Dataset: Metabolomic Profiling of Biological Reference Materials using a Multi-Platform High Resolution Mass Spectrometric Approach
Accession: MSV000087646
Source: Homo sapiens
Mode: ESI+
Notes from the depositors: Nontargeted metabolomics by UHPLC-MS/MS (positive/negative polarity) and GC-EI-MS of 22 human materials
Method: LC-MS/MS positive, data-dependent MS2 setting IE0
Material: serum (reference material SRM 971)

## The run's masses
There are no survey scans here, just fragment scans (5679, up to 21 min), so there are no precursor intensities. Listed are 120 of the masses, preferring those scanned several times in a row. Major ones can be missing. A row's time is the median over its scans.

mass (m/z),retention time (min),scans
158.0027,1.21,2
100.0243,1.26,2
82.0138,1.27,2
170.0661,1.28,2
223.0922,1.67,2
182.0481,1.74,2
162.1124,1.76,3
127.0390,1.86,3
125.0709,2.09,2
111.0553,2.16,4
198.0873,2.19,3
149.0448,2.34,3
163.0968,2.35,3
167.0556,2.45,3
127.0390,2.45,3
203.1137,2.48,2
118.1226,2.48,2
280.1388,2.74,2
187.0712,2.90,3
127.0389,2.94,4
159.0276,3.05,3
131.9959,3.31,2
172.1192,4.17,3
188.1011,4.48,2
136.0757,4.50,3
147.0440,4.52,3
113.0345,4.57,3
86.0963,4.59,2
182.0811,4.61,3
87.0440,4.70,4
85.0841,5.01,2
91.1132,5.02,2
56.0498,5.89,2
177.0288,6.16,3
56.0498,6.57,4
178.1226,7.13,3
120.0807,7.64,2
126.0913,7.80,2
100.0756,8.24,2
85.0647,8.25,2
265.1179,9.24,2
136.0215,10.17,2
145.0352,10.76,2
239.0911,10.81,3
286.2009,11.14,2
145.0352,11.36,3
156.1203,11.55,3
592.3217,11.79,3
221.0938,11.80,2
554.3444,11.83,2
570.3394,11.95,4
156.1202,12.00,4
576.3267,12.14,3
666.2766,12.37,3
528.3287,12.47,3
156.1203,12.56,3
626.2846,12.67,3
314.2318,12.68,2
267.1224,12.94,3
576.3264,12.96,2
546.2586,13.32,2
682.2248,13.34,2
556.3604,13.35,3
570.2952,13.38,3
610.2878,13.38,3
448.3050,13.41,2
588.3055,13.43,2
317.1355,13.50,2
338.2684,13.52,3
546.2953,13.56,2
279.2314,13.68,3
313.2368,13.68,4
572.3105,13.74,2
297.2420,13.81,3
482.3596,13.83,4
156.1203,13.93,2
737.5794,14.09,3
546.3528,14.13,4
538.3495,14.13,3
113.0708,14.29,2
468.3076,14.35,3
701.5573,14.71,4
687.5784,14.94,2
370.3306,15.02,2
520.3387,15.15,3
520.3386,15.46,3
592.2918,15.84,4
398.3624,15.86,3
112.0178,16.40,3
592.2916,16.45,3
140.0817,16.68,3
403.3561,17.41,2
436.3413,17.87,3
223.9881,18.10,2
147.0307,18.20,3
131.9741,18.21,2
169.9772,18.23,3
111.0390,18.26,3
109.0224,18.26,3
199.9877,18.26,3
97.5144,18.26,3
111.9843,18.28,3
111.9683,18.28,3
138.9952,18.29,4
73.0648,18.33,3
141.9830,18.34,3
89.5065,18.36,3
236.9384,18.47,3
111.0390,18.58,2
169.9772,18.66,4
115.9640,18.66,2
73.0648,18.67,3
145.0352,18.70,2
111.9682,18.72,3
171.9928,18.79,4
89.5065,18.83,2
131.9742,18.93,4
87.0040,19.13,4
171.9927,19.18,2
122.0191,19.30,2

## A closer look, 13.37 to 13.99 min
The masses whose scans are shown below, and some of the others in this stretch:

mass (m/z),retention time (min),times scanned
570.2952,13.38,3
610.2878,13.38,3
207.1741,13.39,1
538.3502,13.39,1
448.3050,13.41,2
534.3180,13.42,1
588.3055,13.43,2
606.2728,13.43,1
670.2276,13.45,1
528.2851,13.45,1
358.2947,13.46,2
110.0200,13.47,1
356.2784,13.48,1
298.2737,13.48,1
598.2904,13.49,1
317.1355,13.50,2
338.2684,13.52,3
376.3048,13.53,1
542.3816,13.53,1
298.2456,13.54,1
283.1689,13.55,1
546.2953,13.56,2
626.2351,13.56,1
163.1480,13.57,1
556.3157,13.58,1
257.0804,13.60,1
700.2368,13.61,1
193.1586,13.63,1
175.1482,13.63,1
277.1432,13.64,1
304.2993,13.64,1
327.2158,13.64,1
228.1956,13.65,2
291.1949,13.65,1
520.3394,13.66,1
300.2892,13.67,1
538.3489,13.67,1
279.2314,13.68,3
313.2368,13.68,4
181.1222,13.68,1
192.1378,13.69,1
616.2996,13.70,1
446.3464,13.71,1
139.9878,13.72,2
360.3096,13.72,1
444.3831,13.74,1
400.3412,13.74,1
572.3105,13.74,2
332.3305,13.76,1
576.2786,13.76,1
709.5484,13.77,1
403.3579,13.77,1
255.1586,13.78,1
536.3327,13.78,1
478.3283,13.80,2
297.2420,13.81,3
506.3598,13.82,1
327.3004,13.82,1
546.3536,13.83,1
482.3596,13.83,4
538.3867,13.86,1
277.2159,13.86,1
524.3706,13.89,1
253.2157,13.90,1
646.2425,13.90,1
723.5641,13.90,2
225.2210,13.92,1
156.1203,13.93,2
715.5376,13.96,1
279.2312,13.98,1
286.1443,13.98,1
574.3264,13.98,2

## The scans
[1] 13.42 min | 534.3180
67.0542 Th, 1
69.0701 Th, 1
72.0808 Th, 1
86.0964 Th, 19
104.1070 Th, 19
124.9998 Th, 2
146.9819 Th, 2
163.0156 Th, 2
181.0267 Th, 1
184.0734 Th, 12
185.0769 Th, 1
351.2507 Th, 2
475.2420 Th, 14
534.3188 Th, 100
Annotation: Tentatively the lipid LPC 16:0;O (C24H50NO8P, [M+Na]+).
Peak formulas, by exact mass:
  534.3188 = C24H50NNaO8P+ precursor
  475.2420 = C21H41NaO8P+ (loss of C3H9N)
  351.2507 = C19H36NaO4+
  146.9819 = C2H5NaO4P+
  104.1070 = C5H14NO+
  86.0964 = C5H12N+
  72.0808 = C4H10N+

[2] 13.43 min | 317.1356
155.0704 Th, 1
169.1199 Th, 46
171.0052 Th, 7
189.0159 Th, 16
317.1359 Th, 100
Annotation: Tentatively Mono(2-ethyl-5-hydroxyhexyl)phthalate, CCC(CCC(C)O)COC(=O)c1ccccc1C(=O)O or a related isomer (C16H22O5, [M+Na]+). Class: Benzene and substituted derivatives.
Possible structures for C16H22O5 [M+Na]+ (probability):
  Mono(2-ethyl-5-hydroxyhexyl)phthalate, CCC(CCC(C)O)COC(=O)c1ccccc1C(=O)O (40%)
  2-[2-(2-hydroxyethyl)hexoxycarbonyl]benzoic acid, CCCCC(CCO)COC(=O)c1ccccc1C(=O)O (4%)
  something else (56%)
Peak formulas, by exact mass:
  317.1359 = C16H22NaO5+ precursor
  189.0159 = C8H6NaO4+
  169.1199 = C8H18NaO2+

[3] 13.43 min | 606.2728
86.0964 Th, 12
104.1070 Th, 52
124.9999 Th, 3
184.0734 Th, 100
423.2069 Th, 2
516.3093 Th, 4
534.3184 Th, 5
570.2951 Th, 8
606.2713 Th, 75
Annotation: Fragments with one fitting formula: 104.1070 C5H14NO+, 86.0964 C5H12N+.

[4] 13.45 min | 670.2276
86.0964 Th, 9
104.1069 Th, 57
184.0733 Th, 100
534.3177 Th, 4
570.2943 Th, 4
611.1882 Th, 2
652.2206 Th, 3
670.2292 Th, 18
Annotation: Fragments with one fitting formula: 104.1069 C5H14NO+, 86.0964 C5H12N+.

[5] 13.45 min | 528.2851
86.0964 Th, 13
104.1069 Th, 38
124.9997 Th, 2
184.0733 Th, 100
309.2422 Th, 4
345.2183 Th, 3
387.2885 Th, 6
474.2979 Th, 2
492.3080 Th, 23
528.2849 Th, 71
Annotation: Losses from the precursor: HCl to 492.3080. Fragments with one fitting formula: 104.1069 C5H14NO+, 86.0964 C5H12N+.

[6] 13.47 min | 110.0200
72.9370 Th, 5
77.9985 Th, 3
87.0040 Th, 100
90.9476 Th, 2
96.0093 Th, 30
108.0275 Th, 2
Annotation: Likely inorganic or metal-containing ion.

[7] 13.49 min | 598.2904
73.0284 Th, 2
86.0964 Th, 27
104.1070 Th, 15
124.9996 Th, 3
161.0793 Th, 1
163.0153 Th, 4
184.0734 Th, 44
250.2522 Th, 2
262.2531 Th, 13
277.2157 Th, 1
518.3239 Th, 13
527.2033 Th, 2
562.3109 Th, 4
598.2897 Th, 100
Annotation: Tentatively the lipid PC 20:3 (C28H50NO8P, [M+K]+).
Peak formulas, by exact mass:
  598.2897 = C28H50KNO8P+ precursor
  262.2531 = C18H32N+
  250.2522 = C17H32N+
  104.1070 = C5H14NO+
  86.0964 = C5H12N+

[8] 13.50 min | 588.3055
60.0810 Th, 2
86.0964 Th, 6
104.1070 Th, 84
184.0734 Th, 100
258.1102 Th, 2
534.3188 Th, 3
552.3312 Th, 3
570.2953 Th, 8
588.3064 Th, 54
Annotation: Fragments with one fitting formula: 104.1070 C5H14NO+, 86.0964 C5H12N+.

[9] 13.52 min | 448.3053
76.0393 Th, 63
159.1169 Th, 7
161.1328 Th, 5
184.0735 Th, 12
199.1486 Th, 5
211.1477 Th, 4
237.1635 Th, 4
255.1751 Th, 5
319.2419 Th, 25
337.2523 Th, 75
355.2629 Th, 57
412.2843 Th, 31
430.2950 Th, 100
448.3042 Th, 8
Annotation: Tentatively 7-oxo-glycolithocholate, CC(CCC(=O)NCC(=O)O)C1CCC2C3C(=O)CC4CC(O)CCC4(C)C3CCC12C or a related isomer (C26H41NO5, [M+H]+). Class: Steroids and steroid derivatives.
Possible structures for C26H41NO5 [M+H]+ (probability):
  7-oxo-glycolithocholate, CC(CCC(=O)NCC(=O)O)C1CCC2C3C(=O)CC4CC(O)CCC4(C)C3CCC12C (38%)
  something else (62%)
Peak formulas, by exact mass:
  448.3042 = C26H42NO5+ precursor
  430.2950 = C26H40NO4+ (loss of H2O)
  412.2843 = C26H38NO3+ (loss of 2 H2O)
  355.2629 = C24H35O2+ (loss of C2H7NO3)
  337.2523 = C24H33O+
  319.2419 = C24H31+
  255.1751 = C18H23O+
  237.1635 = C18H21+
  211.1477 = C16H19+
  199.1486 = C15H19+
  161.1328 = C12H17+
  159.1169 = C12H15+
  76.0393 = C2H6NO2+

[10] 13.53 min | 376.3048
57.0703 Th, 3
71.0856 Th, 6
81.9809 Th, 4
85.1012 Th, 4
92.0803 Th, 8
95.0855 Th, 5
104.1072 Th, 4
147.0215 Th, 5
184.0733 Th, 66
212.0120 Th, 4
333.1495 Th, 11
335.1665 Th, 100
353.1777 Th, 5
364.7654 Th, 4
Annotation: Fragments with one fitting formula: 95.0855 C7H11+, 71.0856 C5H11+.

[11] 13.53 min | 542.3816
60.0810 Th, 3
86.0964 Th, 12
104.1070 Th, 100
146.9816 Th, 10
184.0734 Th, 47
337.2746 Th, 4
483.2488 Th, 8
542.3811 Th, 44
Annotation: Likely formula C26H56NO8P ([M+H]+, ion C26H57NO8P+). Class: Glycerophospholipids.
Peak formulas, by exact mass:
  542.3811 = C26H57NO8P+ precursor
  184.0734 = C5H15NO4P+
  104.1070 = C5H14NO+
  86.0964 = C5H12N+

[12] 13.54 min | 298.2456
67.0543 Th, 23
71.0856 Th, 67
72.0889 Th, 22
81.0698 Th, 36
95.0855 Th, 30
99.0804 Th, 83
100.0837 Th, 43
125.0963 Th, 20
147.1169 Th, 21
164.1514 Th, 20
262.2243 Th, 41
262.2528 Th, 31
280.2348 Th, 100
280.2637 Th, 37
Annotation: The ion is C18H33O3+. The selected precursor is its M+1 isotope peak.

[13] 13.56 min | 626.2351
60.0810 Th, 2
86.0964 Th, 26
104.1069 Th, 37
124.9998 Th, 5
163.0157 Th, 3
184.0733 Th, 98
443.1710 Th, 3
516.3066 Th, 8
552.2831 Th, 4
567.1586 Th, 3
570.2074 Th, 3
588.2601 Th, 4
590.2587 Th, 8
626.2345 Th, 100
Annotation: Fragments with one fitting formula: 104.1069 C5H14NO+, 86.0964 C5H12N+.

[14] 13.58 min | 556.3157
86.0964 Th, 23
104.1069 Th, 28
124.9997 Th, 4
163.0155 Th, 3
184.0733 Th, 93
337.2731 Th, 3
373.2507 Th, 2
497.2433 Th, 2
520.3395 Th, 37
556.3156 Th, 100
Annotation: Losses from the precursor: HCl to 520.3395. Fragments with one fitting formula: 104.1069 C5H14NO+, 86.0964 C5H12N+.

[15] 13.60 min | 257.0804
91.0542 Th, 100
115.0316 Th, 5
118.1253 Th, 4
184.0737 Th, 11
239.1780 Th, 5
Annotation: Likely formula C15H12O4 ([M+H]+, ion C15H13O4+).
Possible structures for C15H12O4 [M+H]+ (probability):
  Monobenzyl phthalate, O=C(O)c1ccccc1C(=O)OCc1ccccc1 (34%)
  something else (66%)
Peak formulas, by exact mass:
  91.0542 = C7H7+

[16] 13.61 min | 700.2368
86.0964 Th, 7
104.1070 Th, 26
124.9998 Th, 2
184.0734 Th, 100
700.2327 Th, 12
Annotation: Fragments with one fitting formula: 104.1070 C5H14NO+, 86.0964 C5H12N+.

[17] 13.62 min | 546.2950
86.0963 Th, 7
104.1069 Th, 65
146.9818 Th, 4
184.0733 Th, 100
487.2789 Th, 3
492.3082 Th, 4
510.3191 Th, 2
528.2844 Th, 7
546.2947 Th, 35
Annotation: Fragments with one fitting formula: 104.1069 C5H14NO+, 86.0963 C5H12N+.

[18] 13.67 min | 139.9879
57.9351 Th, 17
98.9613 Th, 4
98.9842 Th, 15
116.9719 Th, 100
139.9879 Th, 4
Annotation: Likely inorganic or metal-containing ion.

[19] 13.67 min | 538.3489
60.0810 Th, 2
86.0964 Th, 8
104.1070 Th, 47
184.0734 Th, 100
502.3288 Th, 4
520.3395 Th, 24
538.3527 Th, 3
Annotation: [M+H]+ of LPC 18:1;O, C26H52NO8P.
Peak formulas, by exact mass:
  538.3527 = C26H53NO8P+ precursor
  520.3395 = C26H51NO7P+ (loss of H2O)
  502.3288 = C26H49NO6P+ (loss of 2 H2O)
  184.0734 = C5H15NO4P+
  104.1070 = C5H14NO+
  86.0964 = C5H12N+

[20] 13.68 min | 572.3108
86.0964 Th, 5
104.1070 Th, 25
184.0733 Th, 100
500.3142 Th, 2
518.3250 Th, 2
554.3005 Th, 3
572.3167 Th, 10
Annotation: Ion formula probably C30H48NNaO6P+. This ion alone may not settle the call.
Peak formulas, by exact mass:
  572.3167 = C30H48NNaO6P+ precursor
  104.1070 = C5H14NO+
  86.0964 = C5H12N+

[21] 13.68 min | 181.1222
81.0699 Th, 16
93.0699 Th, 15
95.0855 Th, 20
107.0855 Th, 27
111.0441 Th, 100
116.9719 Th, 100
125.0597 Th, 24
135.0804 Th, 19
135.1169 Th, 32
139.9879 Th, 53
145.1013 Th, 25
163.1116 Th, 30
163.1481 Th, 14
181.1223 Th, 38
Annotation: Likely formula C11H16O2 ([M+H]+, ion C11H17O2+).
Peak formulas, by exact mass:
  181.1223 = C11H17O2+ precursor
  163.1116 = C11H15O+ (loss of H2O)
  145.1013 = C11H13+ (loss of 2 H2O)
  135.1169 = C10H15+ (loss of CH2O2)
  135.0804 = C9H11O+ (loss of C2H6O)
  125.0597 = C7H9O2+ (loss of C4H8)
  111.0441 = C6H7O2+ (loss of C5H10)
  107.0855 = C8H11+ (loss of C3H6O2)
  95.0855 = C7H11+ (loss of C4H6O2)
  93.0699 = C7H9+ (loss of C4H8O2)
  81.0699 = C6H9+

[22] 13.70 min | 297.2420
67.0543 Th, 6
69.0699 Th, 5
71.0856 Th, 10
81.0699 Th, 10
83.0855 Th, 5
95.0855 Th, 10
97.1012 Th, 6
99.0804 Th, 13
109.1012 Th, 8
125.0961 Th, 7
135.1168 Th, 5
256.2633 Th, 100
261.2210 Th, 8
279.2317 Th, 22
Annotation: The ion is C18H33O3+. Some main peaks are unassigned, so the spectrum may be mixed.

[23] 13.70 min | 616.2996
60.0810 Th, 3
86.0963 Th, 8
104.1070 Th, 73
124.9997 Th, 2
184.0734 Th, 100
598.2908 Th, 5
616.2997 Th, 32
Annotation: Fragments with one fitting formula: 104.1070 C5H14NO+, 86.0963 C5H12N+.

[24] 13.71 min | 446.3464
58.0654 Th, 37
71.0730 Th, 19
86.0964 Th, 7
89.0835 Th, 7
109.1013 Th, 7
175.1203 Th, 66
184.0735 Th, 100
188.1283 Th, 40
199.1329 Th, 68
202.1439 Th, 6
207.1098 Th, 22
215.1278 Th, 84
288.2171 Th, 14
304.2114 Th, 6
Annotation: Fragments with one fitting formula: 109.1013 C8H13+, 86.0964 C5H12N+, 58.0654 C3H8N+.

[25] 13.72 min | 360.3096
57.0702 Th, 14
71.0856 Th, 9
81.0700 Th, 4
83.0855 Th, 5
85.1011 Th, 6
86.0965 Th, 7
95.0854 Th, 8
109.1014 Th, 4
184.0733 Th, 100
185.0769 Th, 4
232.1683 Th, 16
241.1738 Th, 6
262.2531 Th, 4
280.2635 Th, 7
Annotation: Fragments with one fitting formula: 95.0854 C7H11+, 86.0965 C5H12N+, 85.1011 C6H13+, 71.0856 C5H11+, 57.0702 C4H9+.

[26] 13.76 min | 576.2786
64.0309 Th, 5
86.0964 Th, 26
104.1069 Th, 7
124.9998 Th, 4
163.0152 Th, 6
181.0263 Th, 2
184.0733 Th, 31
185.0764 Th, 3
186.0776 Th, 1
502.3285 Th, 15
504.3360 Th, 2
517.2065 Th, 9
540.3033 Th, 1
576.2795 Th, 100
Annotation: Losses from the precursor: C3H9N to 517.2065. Fragments with one fitting formula: 104.1069 C5H14NO+, 86.0964 C5H12N+.

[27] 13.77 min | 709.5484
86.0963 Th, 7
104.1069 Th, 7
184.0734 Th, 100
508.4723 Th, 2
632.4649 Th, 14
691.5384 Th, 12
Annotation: Tentatively the lipid PC 29:0 (C37H74NO8P, [M+NH4]+).
Peak formulas, by exact mass:
  691.5384 = C37H76N2O7P+ (loss of H2O)
  632.4649 = C34H67NO7P+
  184.0734 = C5H15NO4P+
  104.1069 = C5H14NO+
  86.0963 = C5H12N+

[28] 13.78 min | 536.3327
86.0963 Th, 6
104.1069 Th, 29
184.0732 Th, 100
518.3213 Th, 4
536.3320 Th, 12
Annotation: Tentatively the lipid LPC 18:2;O (C26H50NO8P, [M+H]+).
Peak formulas, by exact mass:
  536.3320 = C26H51NO8P+ precursor
  184.0732 = C5H15NO4P+
  104.1069 = C5H14NO+
  86.0963 = C5H12N+

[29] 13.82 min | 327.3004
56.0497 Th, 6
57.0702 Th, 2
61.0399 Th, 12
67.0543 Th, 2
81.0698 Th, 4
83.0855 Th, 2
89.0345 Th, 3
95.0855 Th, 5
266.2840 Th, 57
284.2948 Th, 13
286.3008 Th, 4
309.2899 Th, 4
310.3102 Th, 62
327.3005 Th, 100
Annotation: Ion formula probably C19H39N2O2+.
Peak formulas, by exact mass:
  327.3005 = C19H39N2O2+ precursor
  309.2899 = C19H37N2O+ (loss of H2O)
  284.2948 = C18H38NO+ (loss of HNCO)
  266.2840 = C18H36N+ (loss of CH3NO2)
  95.0855 = C7H11+
  89.0345 = C2H5N2O2+
  83.0855 = C6H11+
  81.0698 = C6H9+
  56.0497 = C3H6N+

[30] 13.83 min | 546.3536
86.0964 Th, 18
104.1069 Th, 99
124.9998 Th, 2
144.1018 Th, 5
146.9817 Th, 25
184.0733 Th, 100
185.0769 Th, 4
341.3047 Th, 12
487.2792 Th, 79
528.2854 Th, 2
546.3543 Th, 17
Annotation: [M+Na]+ of C26H54NO7P. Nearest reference: LPC 18:0; the fit is partial. (lysophosphatidylcholine).
Peak formulas, by exact mass:
  546.3543 = C26H54NNaO7P+ precursor
  487.2792 = C23H45NaO7P+ (loss of C3H9N)
  341.3047 = C21H41O3+
  146.9817 = C2H5NaO4P+
  104.1069 = C5H14NO+

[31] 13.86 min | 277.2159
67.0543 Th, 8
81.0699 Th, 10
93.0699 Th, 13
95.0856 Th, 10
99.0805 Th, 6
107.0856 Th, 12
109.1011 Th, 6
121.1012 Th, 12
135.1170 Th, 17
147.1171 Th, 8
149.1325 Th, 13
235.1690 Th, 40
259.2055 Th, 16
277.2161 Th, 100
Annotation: The ion is C18H29O2+.
Peak formulas, by exact mass:
  277.2161 = C18H29O2+ precursor
  259.2055 = C18H27O+ (loss of H2O)
  235.1690 = C15H23O2+ (loss of C3H6)
  149.1325 = C11H17+
  147.1171 = C11H15+
  135.1170 = C10H15+
  121.1012 = C9H13+
  109.1011 = C8H13+
  107.0856 = C8H11+
  99.0805 = C6H11O+
  95.0856 = C7H11+
  93.0699 = C7H9+
  81.0699 = C6H9+
  67.0543 = C5H7+

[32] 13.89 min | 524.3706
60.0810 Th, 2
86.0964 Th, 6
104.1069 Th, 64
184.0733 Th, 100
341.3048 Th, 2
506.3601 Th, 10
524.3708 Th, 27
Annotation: lysophosphatidylcholine; LPC 18:0; C26H54NO7P; [M+H]+.
Peak formulas, by exact mass:
  524.3708 = C26H55NO7P+ precursor
  506.3601 = C26H53NO6P+ (loss of H2O)
  184.0733 = C5H15NO4P+
  104.1069 = C5H14NO+
  86.0964 = C5H12N+

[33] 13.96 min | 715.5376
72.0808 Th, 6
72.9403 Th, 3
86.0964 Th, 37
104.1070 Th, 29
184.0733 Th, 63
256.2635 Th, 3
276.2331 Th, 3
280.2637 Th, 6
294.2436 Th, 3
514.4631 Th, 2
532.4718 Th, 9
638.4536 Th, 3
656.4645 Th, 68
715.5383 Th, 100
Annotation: Tentatively the lipid SM 34:3;O3 (C39H75N2O7P, [M+H]+).
Peak formulas, by exact mass:
  715.5383 = C39H76N2O7P+ precursor
  656.4645 = C36H67NO7P+ (loss of C3H9N)
  638.4536 = C36H65NO6P+
  532.4718 = C34H62NO3+
  294.2436 = C18H32NO2+
  280.2637 = C18H34NO+
  276.2331 = C18H30NO+
  184.0733 = C5H15NO4P+
  104.1070 = C5H14NO+
  86.0964 = C5H12N+
  72.0808 = C4H10N+

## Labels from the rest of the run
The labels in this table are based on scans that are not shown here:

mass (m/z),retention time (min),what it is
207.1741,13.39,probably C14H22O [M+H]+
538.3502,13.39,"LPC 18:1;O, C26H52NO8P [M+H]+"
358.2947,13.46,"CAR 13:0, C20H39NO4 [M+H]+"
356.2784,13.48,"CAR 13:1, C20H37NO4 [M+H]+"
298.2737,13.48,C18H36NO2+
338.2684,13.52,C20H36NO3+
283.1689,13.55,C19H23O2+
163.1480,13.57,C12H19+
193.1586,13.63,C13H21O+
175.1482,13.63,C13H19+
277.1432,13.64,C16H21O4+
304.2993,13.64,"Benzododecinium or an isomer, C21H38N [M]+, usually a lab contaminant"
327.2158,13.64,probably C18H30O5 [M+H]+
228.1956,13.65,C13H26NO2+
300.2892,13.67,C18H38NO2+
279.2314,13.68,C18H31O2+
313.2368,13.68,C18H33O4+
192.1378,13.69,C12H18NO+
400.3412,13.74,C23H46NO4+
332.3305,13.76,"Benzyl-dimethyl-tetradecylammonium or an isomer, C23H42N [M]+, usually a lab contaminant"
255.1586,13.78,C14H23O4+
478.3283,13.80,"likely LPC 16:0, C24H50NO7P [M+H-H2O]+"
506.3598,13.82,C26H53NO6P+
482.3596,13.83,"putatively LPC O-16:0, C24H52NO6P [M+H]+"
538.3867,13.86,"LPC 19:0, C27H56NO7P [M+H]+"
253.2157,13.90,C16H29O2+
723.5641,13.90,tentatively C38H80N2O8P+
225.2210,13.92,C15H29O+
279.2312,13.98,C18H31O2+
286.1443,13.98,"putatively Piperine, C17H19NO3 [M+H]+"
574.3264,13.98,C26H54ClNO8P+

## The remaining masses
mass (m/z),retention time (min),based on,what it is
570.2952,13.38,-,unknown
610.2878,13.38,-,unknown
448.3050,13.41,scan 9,"tentatively 7-oxo-glycolithocholate or an isomer, C26H41NO5 [M+H]+"
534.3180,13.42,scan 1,"tentatively LPC 16:0;O, C24H50NO8P [M+Na]+"
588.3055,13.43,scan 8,unknown
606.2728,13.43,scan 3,unknown
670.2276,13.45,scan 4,unknown
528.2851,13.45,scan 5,unknown
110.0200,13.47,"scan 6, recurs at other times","probably an inorganic or metal-containing ion (perhaps background, or a peak's tail)"
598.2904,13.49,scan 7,"tentatively PC 20:3, C28H50NO8P [M+K]+"
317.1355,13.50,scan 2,"tentatively Mono(2-ethyl-5-hydroxyhexyl)phthalate or an isomer, C16H22O5 [M+Na]+, usually a lab contaminant"
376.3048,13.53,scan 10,unknown
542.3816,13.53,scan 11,probably C26H56NO8P [M+H]+
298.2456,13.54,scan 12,perhaps an isotope peak of C18H33O3+
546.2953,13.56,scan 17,unknown
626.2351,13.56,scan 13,unknown
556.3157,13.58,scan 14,unknown
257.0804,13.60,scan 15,probably C15H12O4 [M+H]+
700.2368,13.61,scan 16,unknown
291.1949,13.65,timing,probably [M+H-2H2O]+ of the molecule that gives 327.2158 (C18H30O5)
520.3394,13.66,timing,probably [M+H-H2O]+ of the molecule that gives 538.3489 (LPC 18:1;O)
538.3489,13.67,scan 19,"LPC 18:1;O, C26H52NO8P [M+H]+"
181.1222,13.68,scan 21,probably C11H16O2 [M+H]+
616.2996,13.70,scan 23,unknown
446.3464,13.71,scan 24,unknown
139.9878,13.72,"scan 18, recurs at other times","probably an inorganic or metal-containing ion (perhaps background, or a peak's tail)"
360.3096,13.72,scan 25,unknown
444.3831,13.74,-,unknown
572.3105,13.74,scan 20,tentatively C30H48NNaO6P+
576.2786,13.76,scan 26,unknown
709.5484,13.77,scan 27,"tentatively PC 29:0, C37H74NO8P [M+NH4]+"
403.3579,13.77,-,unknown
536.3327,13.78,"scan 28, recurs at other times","tentatively LPC 18:2;O, C26H50NO8P [M+H]+ (perhaps background, or a peak's tail)"
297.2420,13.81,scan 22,probably C18H33O3+ (the spectrum may be mixed)
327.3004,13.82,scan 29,tentatively C19H39N2O2+
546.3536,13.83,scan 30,"tentatively LPC 18:0 or an isomer, C26H54NO7P [M+Na]+"
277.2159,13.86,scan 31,C18H29O2+
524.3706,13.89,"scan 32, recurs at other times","LPC 18:0, C26H54NO7P [M+H]+ (perhaps background, or a peak's tail)"
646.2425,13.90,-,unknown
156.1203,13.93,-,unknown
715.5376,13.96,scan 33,"tentatively SM 34:3;O3, C39H75N2O7P [M+H]+"

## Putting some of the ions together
- At 13.64 min, 2 masses probably come from one molecule, C18H30O5: 327.2158 [M+H]+ and 291.1949 [M+H-2H2O]+.
- At 13.67 min, 2 masses probably come from one molecule, LPC 18:1;O (C26H52NO8P): 538.3489 [M+H]+ and 520.3394 [M+H-H2O]+.